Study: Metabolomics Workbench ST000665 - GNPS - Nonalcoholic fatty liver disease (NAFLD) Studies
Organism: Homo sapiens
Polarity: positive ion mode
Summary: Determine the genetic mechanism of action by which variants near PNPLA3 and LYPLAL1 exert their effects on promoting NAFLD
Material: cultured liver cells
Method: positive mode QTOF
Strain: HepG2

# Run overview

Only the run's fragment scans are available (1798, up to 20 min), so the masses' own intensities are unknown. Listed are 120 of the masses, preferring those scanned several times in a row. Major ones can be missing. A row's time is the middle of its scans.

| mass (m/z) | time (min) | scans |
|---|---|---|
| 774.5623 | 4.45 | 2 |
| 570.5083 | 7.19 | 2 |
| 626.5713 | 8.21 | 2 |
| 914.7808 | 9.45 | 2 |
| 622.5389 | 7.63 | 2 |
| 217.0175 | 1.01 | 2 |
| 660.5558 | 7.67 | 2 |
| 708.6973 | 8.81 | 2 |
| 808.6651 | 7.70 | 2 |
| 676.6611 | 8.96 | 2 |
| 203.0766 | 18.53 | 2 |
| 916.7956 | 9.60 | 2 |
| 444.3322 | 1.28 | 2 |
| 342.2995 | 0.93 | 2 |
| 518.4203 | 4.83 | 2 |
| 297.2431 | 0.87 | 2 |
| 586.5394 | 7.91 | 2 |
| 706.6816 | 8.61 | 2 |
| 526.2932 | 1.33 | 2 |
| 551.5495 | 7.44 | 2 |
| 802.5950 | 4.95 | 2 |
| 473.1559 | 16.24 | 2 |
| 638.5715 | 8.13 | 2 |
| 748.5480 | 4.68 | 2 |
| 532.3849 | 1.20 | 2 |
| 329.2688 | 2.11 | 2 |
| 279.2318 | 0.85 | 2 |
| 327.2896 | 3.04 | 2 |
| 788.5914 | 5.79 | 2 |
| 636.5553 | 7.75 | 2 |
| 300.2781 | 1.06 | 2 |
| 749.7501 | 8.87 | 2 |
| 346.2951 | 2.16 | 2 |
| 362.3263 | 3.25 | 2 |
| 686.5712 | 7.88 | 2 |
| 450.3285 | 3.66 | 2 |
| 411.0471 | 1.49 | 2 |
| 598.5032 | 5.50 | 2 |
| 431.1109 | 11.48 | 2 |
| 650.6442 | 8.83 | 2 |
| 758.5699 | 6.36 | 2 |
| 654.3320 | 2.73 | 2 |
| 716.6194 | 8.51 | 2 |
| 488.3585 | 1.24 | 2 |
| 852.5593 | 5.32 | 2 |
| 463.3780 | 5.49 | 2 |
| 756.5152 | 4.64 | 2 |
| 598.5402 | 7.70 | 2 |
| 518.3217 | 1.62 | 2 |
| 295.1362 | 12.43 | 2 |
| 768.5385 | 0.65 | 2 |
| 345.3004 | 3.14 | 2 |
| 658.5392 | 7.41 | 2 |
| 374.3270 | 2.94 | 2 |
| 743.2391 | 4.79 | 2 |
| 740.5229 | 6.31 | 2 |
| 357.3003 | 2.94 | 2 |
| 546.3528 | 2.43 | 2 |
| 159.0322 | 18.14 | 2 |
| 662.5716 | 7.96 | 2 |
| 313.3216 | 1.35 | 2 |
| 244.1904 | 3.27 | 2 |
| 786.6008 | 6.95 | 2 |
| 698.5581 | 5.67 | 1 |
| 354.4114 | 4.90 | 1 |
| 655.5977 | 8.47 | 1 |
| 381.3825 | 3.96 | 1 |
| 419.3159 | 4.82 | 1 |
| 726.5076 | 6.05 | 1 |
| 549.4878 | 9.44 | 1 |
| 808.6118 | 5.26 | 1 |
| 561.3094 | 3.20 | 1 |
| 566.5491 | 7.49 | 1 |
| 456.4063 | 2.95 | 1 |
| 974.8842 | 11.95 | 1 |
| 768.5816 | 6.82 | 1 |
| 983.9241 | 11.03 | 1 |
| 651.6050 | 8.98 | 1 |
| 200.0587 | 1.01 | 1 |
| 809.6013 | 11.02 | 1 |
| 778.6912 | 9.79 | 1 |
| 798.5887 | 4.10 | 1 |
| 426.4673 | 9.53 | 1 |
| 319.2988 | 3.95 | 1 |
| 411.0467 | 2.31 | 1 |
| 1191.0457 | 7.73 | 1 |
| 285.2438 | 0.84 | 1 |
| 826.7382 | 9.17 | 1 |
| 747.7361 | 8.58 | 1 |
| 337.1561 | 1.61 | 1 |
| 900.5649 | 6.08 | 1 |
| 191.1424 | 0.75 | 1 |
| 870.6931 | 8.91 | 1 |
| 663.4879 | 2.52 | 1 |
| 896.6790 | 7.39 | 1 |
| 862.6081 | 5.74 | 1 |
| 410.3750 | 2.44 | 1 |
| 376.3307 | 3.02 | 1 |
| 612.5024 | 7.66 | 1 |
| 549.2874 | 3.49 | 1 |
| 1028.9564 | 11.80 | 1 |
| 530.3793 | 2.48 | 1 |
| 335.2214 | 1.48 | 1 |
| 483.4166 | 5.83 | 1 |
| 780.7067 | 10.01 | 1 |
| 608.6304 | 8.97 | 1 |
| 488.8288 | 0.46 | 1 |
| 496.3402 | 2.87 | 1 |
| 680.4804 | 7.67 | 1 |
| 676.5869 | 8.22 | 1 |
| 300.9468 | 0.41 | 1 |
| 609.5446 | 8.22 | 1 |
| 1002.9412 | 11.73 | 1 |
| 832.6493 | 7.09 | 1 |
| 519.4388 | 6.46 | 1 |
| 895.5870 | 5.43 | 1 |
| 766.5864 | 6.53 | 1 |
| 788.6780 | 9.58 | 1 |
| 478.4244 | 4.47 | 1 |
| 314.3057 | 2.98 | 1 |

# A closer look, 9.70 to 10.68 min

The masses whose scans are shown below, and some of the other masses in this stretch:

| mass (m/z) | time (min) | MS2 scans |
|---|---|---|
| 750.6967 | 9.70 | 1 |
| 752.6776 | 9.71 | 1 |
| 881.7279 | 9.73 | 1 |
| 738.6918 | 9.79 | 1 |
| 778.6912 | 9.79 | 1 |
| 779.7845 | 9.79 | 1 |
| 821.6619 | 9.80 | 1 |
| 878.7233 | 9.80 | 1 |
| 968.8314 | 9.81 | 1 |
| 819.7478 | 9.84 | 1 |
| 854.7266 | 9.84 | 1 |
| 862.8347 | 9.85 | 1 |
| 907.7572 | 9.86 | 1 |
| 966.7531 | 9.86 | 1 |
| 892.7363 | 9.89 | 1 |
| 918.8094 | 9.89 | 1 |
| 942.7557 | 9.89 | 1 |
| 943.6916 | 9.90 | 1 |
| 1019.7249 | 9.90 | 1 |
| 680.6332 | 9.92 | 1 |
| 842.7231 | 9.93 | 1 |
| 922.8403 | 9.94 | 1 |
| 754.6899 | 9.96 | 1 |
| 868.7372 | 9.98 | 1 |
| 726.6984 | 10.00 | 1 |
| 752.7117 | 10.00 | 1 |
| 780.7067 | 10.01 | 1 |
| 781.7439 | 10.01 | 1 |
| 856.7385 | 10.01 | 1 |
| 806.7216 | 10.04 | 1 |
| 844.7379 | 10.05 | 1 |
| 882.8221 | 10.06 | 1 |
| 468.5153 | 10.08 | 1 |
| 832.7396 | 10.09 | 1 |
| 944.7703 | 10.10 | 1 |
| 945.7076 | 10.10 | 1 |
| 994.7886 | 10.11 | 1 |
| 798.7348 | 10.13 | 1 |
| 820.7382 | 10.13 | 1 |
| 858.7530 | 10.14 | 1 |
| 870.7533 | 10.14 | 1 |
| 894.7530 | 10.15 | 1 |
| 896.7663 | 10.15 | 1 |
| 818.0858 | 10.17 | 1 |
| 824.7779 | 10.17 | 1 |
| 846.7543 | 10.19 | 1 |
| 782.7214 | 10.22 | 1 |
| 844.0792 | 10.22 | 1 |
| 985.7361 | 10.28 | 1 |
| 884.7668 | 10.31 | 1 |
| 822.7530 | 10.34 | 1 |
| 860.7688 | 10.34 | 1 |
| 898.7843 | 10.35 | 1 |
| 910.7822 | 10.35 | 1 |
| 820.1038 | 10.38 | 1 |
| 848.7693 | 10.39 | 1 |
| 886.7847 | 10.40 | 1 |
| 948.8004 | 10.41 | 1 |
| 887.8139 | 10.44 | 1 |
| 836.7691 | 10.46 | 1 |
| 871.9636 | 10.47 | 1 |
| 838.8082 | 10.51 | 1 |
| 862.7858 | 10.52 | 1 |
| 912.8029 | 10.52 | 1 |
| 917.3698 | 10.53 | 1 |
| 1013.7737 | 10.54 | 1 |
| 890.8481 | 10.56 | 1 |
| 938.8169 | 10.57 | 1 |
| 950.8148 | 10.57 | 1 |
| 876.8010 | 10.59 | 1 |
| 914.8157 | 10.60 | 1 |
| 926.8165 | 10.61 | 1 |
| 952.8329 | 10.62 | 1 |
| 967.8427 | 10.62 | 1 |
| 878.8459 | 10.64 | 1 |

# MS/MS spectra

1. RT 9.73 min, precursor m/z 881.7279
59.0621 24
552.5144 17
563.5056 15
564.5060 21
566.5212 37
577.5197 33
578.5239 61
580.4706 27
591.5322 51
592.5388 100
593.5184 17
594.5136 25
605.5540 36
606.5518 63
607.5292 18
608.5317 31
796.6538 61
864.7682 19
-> Tentative composition C55H97N2O6+. Another ion of the same compound would help confirm this. (p = 0.53).
Annotated peaks:
  796.6538 C51H88O6+•
  608.5317 C40H68N2O2+•
  607.5292 C38H71O5+
  606.5518 C41H70N2O+•
  577.5197 C37H69O4+
  566.5212 C38H66N2O+•
  563.5056 C36H67O4+
  552.5144 C38H66NO+

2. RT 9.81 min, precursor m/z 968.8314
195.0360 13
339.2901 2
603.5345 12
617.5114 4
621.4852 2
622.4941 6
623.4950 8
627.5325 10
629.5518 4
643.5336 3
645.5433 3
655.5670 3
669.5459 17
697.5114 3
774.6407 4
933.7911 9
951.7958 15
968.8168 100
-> Tentative composition C61H110NO7+. (p = 0.68).
Annotated peaks:
  933.7911 C61H105O6+ loss of H2O + NH3
  774.6407 C48H86O7+•
  669.5459 C43H73O5+
  655.5670 C43H75O4+
  645.5433 C41H73O5+
  643.5336 C41H71O5+
  629.5518 C41H73O4+
  627.5325 C41H71O4+
  623.4950 C40H65NO4+•
  622.4941 C41H66O4+•
  617.5114 C39H69O5+
  603.5345 C39H71O4+
  339.2901 C21H39O3+

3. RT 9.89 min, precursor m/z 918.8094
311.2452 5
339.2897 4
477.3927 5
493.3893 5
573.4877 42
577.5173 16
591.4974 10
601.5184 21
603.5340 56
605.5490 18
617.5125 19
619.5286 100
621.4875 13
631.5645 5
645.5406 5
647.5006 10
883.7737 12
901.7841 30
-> Tentative composition C57H108NO7+.
Annotated peaks:
  901.7841 C57H105O7+ loss of NH3
  883.7737 C57H103O6+ loss of H2O + NH3
  631.5645 C41H75O4+
  619.5286 C39H71O5+
  617.5125 C39H69O5+
  605.5490 C39H73O4+
  603.5340 C39H71O4+
  601.5184 C39H69O4+
  591.4974 C37H67O5+
  577.5173 C37H69O4+
  573.4877 C37H65O4+
  493.3893 C30H53O5+
  477.3927 C30H53O4+

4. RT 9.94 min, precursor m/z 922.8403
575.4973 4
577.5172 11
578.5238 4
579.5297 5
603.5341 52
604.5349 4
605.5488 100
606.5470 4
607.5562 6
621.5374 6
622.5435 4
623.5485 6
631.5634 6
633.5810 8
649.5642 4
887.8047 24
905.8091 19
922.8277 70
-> Likely formula C57H108O7 ([M+NH4]+, ion C57H112NO7+). (p = 0.97). Class: Glycerolipids.
Annotated peaks:
  887.8047 C57H107O6+ loss of H2O + NH3
  633.5810 C41H77O4+
  606.5470 C38H72NO4+
  605.5488 C39H73O4+
  577.5172 C37H69O4+

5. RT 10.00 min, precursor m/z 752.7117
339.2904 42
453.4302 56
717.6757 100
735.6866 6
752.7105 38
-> [M+NH4]+ of DG 18:1_26:0, C47H90O5 (rule-based lipid annotation). Double-bond positions are not determined.
Annotated peaks:
  752.7105 precursor
  735.6866 C47H91O5+ loss of NH3
  717.6757 C47H89O4+ loss of H2O + NH3
  453.4302 C29H57O3+
  339.2904 C21H39O3+

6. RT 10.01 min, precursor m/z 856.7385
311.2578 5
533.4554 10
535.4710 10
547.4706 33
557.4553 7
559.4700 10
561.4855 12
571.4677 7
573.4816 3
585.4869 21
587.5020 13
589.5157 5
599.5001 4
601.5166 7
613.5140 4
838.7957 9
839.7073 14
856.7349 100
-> Lipid: TG 51:5 (C54H94O6, [M+NH4]+). Sum composition; the individual chains are not resolved.
Annotated peaks:
  856.7349 precursor
  601.5166 C39H69O4+
  587.5020 C38H67O4+
  585.4869 C38H65O4+
  561.4855 C36H65O4+
  559.4700 C36H63O4+
  557.4553 C36H61O4+
  547.4706 C35H63O4+
  535.4710 C34H63O4+
  533.4554 C34H61O4+
  311.2578 C19H35O3+

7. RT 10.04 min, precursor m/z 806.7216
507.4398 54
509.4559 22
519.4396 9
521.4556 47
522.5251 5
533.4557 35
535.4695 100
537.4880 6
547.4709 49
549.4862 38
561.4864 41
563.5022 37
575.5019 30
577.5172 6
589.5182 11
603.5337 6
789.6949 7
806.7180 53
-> triacylglycerol; TG 47:2; C50H92O6; [M+NH4]+.
Annotated peaks:
  806.7180 precursor
  789.6949 C50H93O6+ loss of NH3
  603.5337 C39H71O4+
  589.5182 C38H69O4+
  577.5172 C37H69O4+
  575.5019 C37H67O4+
  563.5022 C36H67O4+
  561.4864 C36H65O4+
  549.4862 C35H65O4+
  547.4709 C35H63O4+
  537.4880 C34H65O4+
  535.4695 C34H63O4+
  533.4557 C34H61O4+
  522.5251 C34H68NO2+
  521.4556 C33H61O4+
  519.4396 C33H59O4+
  509.4559 C32H61O4+
  507.4398 C32H59O4+

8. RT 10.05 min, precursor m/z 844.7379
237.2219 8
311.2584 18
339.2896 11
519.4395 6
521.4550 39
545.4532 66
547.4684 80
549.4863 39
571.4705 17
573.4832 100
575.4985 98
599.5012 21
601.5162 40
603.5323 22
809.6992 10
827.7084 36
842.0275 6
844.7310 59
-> triacylglycerol; TG 50:4; C53H94O6; [M+NH4]+.
Annotated peaks:
  844.7310 precursor
  827.7084 C53H95O6+ loss of NH3
  809.6992 C53H93O5+ loss of H2O + NH3
  603.5323 C39H71O4+
  601.5162 C39H69O4+
  599.5012 C39H67O4+
  571.4705 C37H63O4+
  549.4863 C35H65O4+
  521.4550 C33H61O4+
  519.4395 C33H59O4+
  339.2896 C21H39O3+
  311.2584 C19H35O3+
  237.2219 C16H29O+

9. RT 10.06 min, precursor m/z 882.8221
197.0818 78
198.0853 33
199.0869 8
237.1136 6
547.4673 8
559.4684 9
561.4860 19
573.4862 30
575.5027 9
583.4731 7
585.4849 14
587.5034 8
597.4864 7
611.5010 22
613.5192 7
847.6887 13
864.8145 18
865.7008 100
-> Losses from the precursor: H2O to 864.8145.

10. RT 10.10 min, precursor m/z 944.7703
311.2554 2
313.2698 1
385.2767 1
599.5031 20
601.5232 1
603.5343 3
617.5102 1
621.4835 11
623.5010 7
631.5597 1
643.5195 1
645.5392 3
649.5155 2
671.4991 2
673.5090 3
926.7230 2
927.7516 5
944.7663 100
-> Level 3: TG 58:10 | C61H98O6 | [M+NH4]+. Sum composition; the individual chains are not resolved.
Annotated peaks:
  944.7663 precursor
  673.5090 C44H67NO4+•
  623.5010 C41H67O4+
  603.5343 C39H71O4+
  599.5031 C39H67O4+

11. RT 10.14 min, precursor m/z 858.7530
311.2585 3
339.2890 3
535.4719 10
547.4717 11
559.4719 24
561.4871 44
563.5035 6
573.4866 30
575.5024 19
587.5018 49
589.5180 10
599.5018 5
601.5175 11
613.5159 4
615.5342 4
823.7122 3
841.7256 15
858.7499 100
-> Level 3: TG 51:4 | C54H96O6 | [M+NH4]+.
Annotated peaks:
  858.7499 precursor
  841.7256 C54H97O6+ loss of NH3
  615.5342 C40H71O4+
  613.5159 C40H69O4+
  601.5175 C39H69O4+
  599.5018 C39H67O4+
  589.5180 C38H69O4+
  587.5018 C38H67O4+
  575.5024 C37H67O4+
  573.4866 C37H65O4+
  563.5035 C36H67O4+
  561.4871 C36H65O4+
  559.4719 C36H63O4+
  547.4717 C35H63O4+
  535.4719 C34H63O4+
  339.2890 C21H39O3+
  311.2585 C19H35O3+

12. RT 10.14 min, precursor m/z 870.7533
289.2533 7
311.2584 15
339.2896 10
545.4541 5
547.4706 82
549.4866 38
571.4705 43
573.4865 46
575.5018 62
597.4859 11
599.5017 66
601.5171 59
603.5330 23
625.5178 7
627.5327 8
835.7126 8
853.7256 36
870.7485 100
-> Lipid: TG 52:5 (C55H96O6, [M+NH4]+).
Annotated peaks:
  870.7485 precursor
  853.7256 C55H97O6+ loss of NH3
  627.5327 C41H71O4+
  625.5178 C41H69O4+
  603.5330 C39H71O4+
  601.5171 C39H69O4+
  599.5017 C39H67O4+
  597.4859 C39H65O4+
  575.5018 C37H67O4+
  573.4865 C37H65O4+
  571.4705 C37H63O4+
  549.4866 C35H65O4+
  547.4706 C35H63O4+
  545.4541 C35H61O4+
  339.2896 C21H39O3+
  311.2584 C19H35O3+
  289.2533 C20H33O+

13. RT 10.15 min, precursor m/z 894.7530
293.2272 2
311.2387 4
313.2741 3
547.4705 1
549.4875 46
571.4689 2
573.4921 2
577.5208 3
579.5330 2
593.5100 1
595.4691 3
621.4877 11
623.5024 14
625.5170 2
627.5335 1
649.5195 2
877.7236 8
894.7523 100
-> Lipid: TG 54:7 (C57H96O6, [M+NH4]+).
Annotated peaks:
  894.7523 precursor
  877.7236 C57H97O6+ loss of NH3
  649.5195 C43H69O4+
  625.5170 C41H69O4+
  623.5024 C41H67O4+
  621.4877 C41H65O4+
  595.4691 C39H63O4+
  579.5330 C37H71O4+
  577.5208 C37H69O4+
  549.4875 C35H65O4+
  313.2741 C19H37O3+
  311.2387 C22H31O+

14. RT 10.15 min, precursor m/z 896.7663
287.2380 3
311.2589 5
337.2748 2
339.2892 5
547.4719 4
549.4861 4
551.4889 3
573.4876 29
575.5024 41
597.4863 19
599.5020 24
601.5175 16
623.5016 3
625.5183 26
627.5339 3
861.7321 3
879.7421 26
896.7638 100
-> triacylglycerol; TG 54:6; C57H98O6; [M+NH4]+.
Annotated peaks:
  896.7638 precursor
  879.7421 C57H99O6+ loss of NH3
  861.7321 C57H97O5+ loss of H2O + NH3
  627.5339 C41H71O4+
  625.5183 C41H69O4+
  623.5016 C41H67O4+
  601.5175 C39H69O4+
  599.5020 C39H67O4+
  597.4863 C39H65O4+
  575.5024 C37H67O4+
  573.4876 C37H65O4+
  549.4861 C35H65O4+
  547.4719 C35H63O4+
  339.2892 C21H39O3+
  337.2748 C21H37O3+
  311.2589 C19H35O3+
  287.2380 C20H31O+

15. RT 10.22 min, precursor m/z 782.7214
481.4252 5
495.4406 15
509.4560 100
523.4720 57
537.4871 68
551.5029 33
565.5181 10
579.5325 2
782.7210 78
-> Lipid: TG 45:0 (C48H92O6, [M+NH4]+).
Annotated peaks:
  782.7210 precursor
  565.5181 C36H69O4+
  551.5029 C35H67O4+
  537.4871 C34H65O4+
  523.4720 C33H63O4+
  509.4560 C32H61O4+
  495.4406 C31H59O4+
  481.4252 C30H57O4+

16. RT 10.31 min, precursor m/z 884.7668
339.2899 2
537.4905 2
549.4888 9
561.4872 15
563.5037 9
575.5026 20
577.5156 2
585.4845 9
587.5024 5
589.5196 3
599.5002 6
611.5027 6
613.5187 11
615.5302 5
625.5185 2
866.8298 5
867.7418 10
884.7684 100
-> Level 3: TG 53:5 | C56H98O6 | [M+NH4]+.
Annotated peaks:
  884.7684 precursor
  867.7418 C56H99O6+ loss of NH3
  625.5185 C41H69O4+
  613.5187 C40H69O4+
  611.5027 C40H67O4+
  589.5196 C38H69O4+
  587.5024 C38H67O4+
  575.5026 C37H67O4+
  563.5037 C36H67O4+
  561.4872 C36H65O4+
  549.4888 C35H65O4+
  537.4905 C34H65O4+
  339.2899 C21H39O3+

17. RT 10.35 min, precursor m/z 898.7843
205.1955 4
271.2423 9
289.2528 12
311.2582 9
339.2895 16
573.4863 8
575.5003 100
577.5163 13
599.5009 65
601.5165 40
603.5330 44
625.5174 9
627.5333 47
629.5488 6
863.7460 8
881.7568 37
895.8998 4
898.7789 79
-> [M+NH4]+ of TG 54:5, C57H100O6 (rule-based lipid annotation). Only the total of carbons and double bonds is known.
Annotated peaks:
  898.7789 precursor
  881.7568 C57H101O6+ loss of NH3
  863.7460 C57H99O5+ loss of H2O + NH3
  629.5488 C41H73O4+
  627.5333 C41H71O4+
  625.5174 C41H69O4+
  603.5330 C39H71O4+
  601.5165 C39H69O4+
  599.5009 C39H67O4+
  577.5163 C37H69O4+
  573.4863 C37H65O4+
  339.2895 C21H39O3+
  311.2582 C19H35O3+
  289.2528 C20H33O+
  271.2423 C20H31+

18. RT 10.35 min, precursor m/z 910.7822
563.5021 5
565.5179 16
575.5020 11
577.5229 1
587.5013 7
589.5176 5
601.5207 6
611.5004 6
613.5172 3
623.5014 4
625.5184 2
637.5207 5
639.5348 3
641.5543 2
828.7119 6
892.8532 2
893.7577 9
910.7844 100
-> Composition C58H104NO6+; not identified further. (p = 0.99). Class: Glycerolipids.
Annotated peaks:
  910.7844 precursor
  893.7577 C58H101O6+ loss of NH3
  828.7119 C52H94NO6+ loss of C6H10
  641.5543 C42H73O4+
  639.5348 C42H71O4+
  637.5207 C42H69O4+
  625.5184 C41H69O4+
  623.5014 C41H67O4+
  613.5172 C40H69O4+
  611.5004 C40H67O4+
  601.5207 C39H69O4+
  589.5176 C38H69O4+
  587.5013 C38H67O4+
  575.5020 C37H67O4+
  565.5179 C36H69O4+
  563.5021 C36H67O4+

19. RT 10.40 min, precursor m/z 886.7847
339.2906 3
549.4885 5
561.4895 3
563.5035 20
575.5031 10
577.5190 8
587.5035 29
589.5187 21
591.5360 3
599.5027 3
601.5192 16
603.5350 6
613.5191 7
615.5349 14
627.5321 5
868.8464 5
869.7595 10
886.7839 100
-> [M+NH4]+ of TG 53:4, C56H100O6 (rule-based lipid annotation).
Annotated peaks:
  886.7839 precursor
  869.7595 C56H101O6+ loss of NH3
  627.5321 C41H71O4+
  615.5349 C40H71O4+
  613.5191 C40H69O4+
  603.5350 C39H71O4+
  601.5192 C39H69O4+
  599.5027 C39H67O4+
  591.5360 C38H71O4+
  589.5187 C38H69O4+
  587.5035 C38H67O4+
  577.5190 C37H69O4+
  575.5031 C37H67O4+
  563.5035 C36H67O4+
  561.4895 C36H65O4+
  549.4885 C35H65O4+
  339.2906 C21H39O3+

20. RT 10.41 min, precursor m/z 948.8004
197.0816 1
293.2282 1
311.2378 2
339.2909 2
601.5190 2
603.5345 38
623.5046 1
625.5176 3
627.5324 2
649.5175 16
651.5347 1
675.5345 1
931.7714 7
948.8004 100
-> Level 3: TG 58:8 | C61H102O6 | [M+NH4]+.
Annotated peaks:
  948.8004 precursor
  931.7714 C61H103O6+ loss of NH3
  649.5175 C43H69O4+
  627.5324 C41H71O4+
  625.5176 C41H69O4+
  603.5345 C39H71O4+
  601.5190 C39H69O4+
  339.2909 C21H39O3+
  311.2378 C22H31O+

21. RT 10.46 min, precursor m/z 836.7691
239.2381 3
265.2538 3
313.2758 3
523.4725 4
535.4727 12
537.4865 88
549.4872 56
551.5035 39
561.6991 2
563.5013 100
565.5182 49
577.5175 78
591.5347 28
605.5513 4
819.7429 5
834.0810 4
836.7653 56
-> [M+NH4]+ of TG 49:1, C52H98O6 (rule-based lipid annotation). Only the total of carbons and double bonds is known.
Annotated peaks:
  836.7653 precursor
  819.7429 C52H99O6+ loss of NH3
  605.5513 C39H73O4+
  591.5347 C38H71O4+
  577.5175 C37H69O4+
  565.5182 C36H69O4+
  563.5013 C36H67O4+
  551.5035 C35H67O4+
  549.4872 C35H65O4+
  537.4865 C34H65O4+
  535.4727 C34H63O4+

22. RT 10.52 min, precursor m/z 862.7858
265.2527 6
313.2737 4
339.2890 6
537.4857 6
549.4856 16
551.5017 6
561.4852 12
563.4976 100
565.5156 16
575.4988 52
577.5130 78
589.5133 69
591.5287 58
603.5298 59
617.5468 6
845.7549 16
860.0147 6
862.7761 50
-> Lipid: TG 51:2 (C54H100O6, [M+NH4]+). Only the total of carbons and double bonds is known.
Annotated peaks:
  845.7549 C54H101O6+ loss of NH3
  561.4852 C36H65O4+
  551.5017 C35H67O4+
  549.4856 C35H65O4+
  537.4857 C34H65O4+
  339.2890 C21H39O3+
  313.2737 C19H37O3+
  265.2527 C18H33O+

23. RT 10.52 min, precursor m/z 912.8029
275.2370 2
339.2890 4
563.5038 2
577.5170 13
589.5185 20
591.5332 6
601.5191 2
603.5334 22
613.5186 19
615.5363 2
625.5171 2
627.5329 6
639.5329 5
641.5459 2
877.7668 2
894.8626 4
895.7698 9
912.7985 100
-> [M+NH4]+ of TG 55:5, C58H102O6 (rule-based lipid annotation).
Annotated peaks:
  912.7985 precursor
  877.7668 C58H101O5+ loss of H2O + NH3
  639.5329 C42H71O4+
  627.5329 C41H71O4+
  625.5171 C41H69O4+
  615.5363 C40H71O4+
  613.5186 C40H69O4+
  603.5334 C39H71O4+
  601.5191 C39H69O4+
  591.5332 C38H71O4+
  589.5185 C38H69O4+
  577.5170 C37H69O4+
  563.5038 C36H67O4+
  339.2890 C21H39O3+
  275.2370 C19H31O+

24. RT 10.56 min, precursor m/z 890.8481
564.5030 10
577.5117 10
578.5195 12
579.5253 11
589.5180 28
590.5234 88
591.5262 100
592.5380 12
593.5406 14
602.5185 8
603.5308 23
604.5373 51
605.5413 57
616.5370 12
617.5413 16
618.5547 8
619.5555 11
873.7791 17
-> Tentative composition C57H112NO5+.

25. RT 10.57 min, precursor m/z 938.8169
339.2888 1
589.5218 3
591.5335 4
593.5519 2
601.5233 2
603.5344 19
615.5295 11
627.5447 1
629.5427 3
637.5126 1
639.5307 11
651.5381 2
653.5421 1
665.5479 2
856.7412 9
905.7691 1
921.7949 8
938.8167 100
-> Composition C60H108NO6+; not identified further. (p = 0.99). Class: Glycerolipids.
Annotated peaks:
  938.8167 precursor
  921.7949 C60H105O6+ loss of NH3
  856.7412 C54H98NO6+ loss of C6H10
  665.5479 C44H73O4+
  651.5381 C43H71O4+
  603.5344 C39H71O4+
  601.5233 C39H69O4+
  593.5519 C38H73O4+
  591.5335 C38H71O4+
  589.5218 C38H69O4+
  339.2888 C21H39O3+

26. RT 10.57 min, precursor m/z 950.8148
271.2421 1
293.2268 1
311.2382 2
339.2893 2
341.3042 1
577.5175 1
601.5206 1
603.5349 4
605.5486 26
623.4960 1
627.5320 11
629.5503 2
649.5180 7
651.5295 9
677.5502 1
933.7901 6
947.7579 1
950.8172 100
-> Lipid: TG 58:7 (C61H104O6, [M+NH4]+).
Annotated peaks:
  950.8172 precursor
  933.7901 C61H105O6+ loss of NH3
  649.5180 C43H69O4+
  629.5503 C41H73O4+
  627.5320 C41H71O4+
  605.5486 C39H73O4+
  603.5349 C39H71O4+
  339.2893 C21H39O3+
  311.2382 C22H31O+

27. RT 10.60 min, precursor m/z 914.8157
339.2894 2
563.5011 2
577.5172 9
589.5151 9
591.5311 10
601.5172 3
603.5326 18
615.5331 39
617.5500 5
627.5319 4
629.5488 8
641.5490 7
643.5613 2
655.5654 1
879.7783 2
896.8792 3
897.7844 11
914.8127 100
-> Composition C58H108NO6+; not identified further. (p = 0.99). Class: Glycerolipids.
Annotated peaks:
  914.8127 precursor
  879.7783 C58H103O5+ loss of H2O + NH3
  641.5490 C42H73O4+
  629.5488 C41H73O4+
  627.5319 C41H71O4+
  617.5500 C40H73O4+
  615.5331 C40H71O4+
  603.5326 C39H71O4+
  601.5172 C39H69O4+
  577.5172 C37H69O4+
  563.5011 C36H67O4+
  339.2894 C21H39O3+

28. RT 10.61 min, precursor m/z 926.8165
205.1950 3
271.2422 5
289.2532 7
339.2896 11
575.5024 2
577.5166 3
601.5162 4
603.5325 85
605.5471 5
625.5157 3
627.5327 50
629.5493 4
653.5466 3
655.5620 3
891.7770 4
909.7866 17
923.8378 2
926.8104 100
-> Level 3: TG 56:5 | C59H104O6 | [M+NH4]+. Sum composition; the individual chains are not resolved.
Annotated peaks:
  926.8104 precursor
  909.7866 C59H105O6+ loss of NH3
  891.7770 C59H103O5+ loss of H2O + NH3
  629.5493 C41H73O4+
  627.5327 C41H71O4+
  603.5325 C39H71O4+
  601.5162 C39H69O4+
  339.2896 C21H39O3+
  289.2532 C20H33O+
  271.2422 C20H31+

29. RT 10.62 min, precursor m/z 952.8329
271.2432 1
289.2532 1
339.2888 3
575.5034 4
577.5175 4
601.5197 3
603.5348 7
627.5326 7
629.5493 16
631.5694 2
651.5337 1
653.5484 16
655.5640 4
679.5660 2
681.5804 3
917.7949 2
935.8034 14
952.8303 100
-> triacylglycerol; TG 58:6; C61H106O6; [M+NH4]+.
Annotated peaks:
  952.8303 precursor
  935.8034 C61H107O6+ loss of NH3
  917.7949 C61H105O5+ loss of H2O + NH3
  681.5804 C45H77O4+
  679.5660 C45H75O4+
  655.5640 C43H75O4+
  653.5484 C43H73O4+
  651.5337 C43H71O4+
  629.5493 C41H73O4+
  627.5326 C41H71O4+
  603.5348 C39H71O4+
  601.5197 C39H69O4+
  577.5175 C37H69O4+
  575.5034 C37H67O4+
  339.2888 C21H39O3+
  289.2532 C20H33O+
  271.2432 C20H31+

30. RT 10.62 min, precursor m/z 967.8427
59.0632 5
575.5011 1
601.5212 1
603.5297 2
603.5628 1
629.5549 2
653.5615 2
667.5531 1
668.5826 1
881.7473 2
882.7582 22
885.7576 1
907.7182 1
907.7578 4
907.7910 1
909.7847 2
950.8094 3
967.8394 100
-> Composition C61H111N2O6+; not identified further. Another ion of the same compound would help confirm this. (p = 0.90).
Annotated peaks:
  967.8394 precursor
  907.7910 C58H103N2O5+ loss of C3H8O
  907.7578 C58H101NO6+•
  882.7582 C56H100NO6+ loss of C5H11N
  668.5826 C40H78NO6+
  653.5615 C42H73N2O3+
  629.5549 C41H73O4+
  603.5297 C34H71N2O6+
  601.5212 C39H69O4+

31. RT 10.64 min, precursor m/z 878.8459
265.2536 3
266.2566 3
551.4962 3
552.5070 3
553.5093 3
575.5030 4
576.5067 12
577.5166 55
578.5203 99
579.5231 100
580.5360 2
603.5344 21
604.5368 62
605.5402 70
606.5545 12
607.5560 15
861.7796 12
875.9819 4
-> Tentative composition C56H112NO5+. Much of the strong signal is not assigned to this ion.

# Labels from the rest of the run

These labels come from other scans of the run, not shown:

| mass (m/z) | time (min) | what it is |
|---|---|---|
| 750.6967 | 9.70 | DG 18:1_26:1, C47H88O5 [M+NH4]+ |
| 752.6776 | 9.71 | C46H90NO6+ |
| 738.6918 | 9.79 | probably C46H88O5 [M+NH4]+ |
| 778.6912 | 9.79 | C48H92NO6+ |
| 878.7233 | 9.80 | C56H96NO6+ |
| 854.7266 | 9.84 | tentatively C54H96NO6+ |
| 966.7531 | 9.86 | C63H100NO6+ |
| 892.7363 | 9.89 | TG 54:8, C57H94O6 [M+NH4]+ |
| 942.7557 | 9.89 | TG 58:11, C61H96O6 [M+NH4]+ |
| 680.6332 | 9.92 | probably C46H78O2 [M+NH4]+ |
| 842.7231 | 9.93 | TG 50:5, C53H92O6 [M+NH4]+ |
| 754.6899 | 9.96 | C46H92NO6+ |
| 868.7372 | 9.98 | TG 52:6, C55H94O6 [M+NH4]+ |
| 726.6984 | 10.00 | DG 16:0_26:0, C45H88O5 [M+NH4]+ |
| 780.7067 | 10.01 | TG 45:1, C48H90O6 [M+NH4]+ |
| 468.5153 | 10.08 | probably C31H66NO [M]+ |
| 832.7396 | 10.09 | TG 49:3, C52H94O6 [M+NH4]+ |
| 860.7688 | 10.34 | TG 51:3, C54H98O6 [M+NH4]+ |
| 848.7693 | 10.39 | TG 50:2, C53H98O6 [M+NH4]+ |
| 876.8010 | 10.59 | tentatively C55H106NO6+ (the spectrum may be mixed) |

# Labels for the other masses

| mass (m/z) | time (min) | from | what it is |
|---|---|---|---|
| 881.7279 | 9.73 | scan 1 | tentatively C55H97N2O6+ |
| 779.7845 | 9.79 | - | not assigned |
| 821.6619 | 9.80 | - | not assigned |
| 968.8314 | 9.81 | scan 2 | tentatively C61H110NO7+ |
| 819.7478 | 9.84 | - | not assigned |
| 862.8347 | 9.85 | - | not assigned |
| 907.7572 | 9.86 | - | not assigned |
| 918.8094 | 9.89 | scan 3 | tentatively C57H108NO7+ |
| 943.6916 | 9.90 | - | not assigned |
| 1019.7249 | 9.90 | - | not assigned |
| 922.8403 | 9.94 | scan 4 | probably C57H108O7 [M+NH4]+ |
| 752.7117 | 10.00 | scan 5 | DG 18:1_26:0, C47H90O5 [M+NH4]+ |
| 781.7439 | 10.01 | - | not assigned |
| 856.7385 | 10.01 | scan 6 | TG 51:5, C54H94O6 [M+NH4]+ |
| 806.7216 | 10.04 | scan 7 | TG 47:2, C50H92O6 [M+NH4]+ |
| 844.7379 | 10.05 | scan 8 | TG 50:4, C53H94O6 [M+NH4]+ |
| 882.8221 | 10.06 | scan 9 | not assigned |
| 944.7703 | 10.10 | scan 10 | TG 58:10, C61H98O6 [M+NH4]+ |
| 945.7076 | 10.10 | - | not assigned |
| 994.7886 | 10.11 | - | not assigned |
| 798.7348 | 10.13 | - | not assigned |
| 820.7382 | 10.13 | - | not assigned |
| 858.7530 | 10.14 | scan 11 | TG 51:4, C54H96O6 [M+NH4]+ |
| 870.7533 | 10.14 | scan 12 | TG 52:5, C55H96O6 [M+NH4]+ |
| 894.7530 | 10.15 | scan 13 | TG 54:7, C57H96O6 [M+NH4]+ |
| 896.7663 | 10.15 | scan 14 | TG 54:6, C57H98O6 [M+NH4]+ |
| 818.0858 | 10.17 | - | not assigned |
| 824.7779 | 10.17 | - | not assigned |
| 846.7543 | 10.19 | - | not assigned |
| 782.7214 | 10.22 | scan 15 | TG 45:0, C48H92O6 [M+NH4]+ |
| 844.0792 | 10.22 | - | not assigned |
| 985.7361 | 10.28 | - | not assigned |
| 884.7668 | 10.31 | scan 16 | TG 53:5, C56H98O6 [M+NH4]+ |
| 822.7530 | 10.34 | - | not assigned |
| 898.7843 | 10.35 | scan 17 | TG 54:5, C57H100O6 [M+NH4]+ |
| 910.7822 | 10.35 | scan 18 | C58H104NO6+ |
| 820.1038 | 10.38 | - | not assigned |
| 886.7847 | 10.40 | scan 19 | TG 53:4, C56H100O6 [M+NH4]+ |
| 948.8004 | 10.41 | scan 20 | TG 58:8, C61H102O6 [M+NH4]+ |
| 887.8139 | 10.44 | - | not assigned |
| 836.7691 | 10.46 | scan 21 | TG 49:1, C52H98O6 [M+NH4]+ |
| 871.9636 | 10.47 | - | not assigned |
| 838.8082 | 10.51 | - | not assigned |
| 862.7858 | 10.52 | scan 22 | TG 51:2, C54H100O6 [M+NH4]+ |
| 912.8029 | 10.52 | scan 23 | TG 55:5, C58H102O6 [M+NH4]+ |
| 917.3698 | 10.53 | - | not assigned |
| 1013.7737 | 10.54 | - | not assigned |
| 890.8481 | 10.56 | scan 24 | tentatively C57H112NO5+ |
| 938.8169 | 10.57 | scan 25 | C60H108NO6+ |
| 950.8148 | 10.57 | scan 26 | TG 58:7, C61H104O6 [M+NH4]+ |
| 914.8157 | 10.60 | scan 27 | C58H108NO6+ |
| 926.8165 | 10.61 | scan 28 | TG 56:5, C59H104O6 [M+NH4]+ |
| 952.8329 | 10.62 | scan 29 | TG 58:6, C61H106O6 [M+NH4]+ |
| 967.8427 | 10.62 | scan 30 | probably C61H111N2O6+ |
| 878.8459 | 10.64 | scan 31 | tentatively C56H112NO5+ (the spectrum may be mixed) |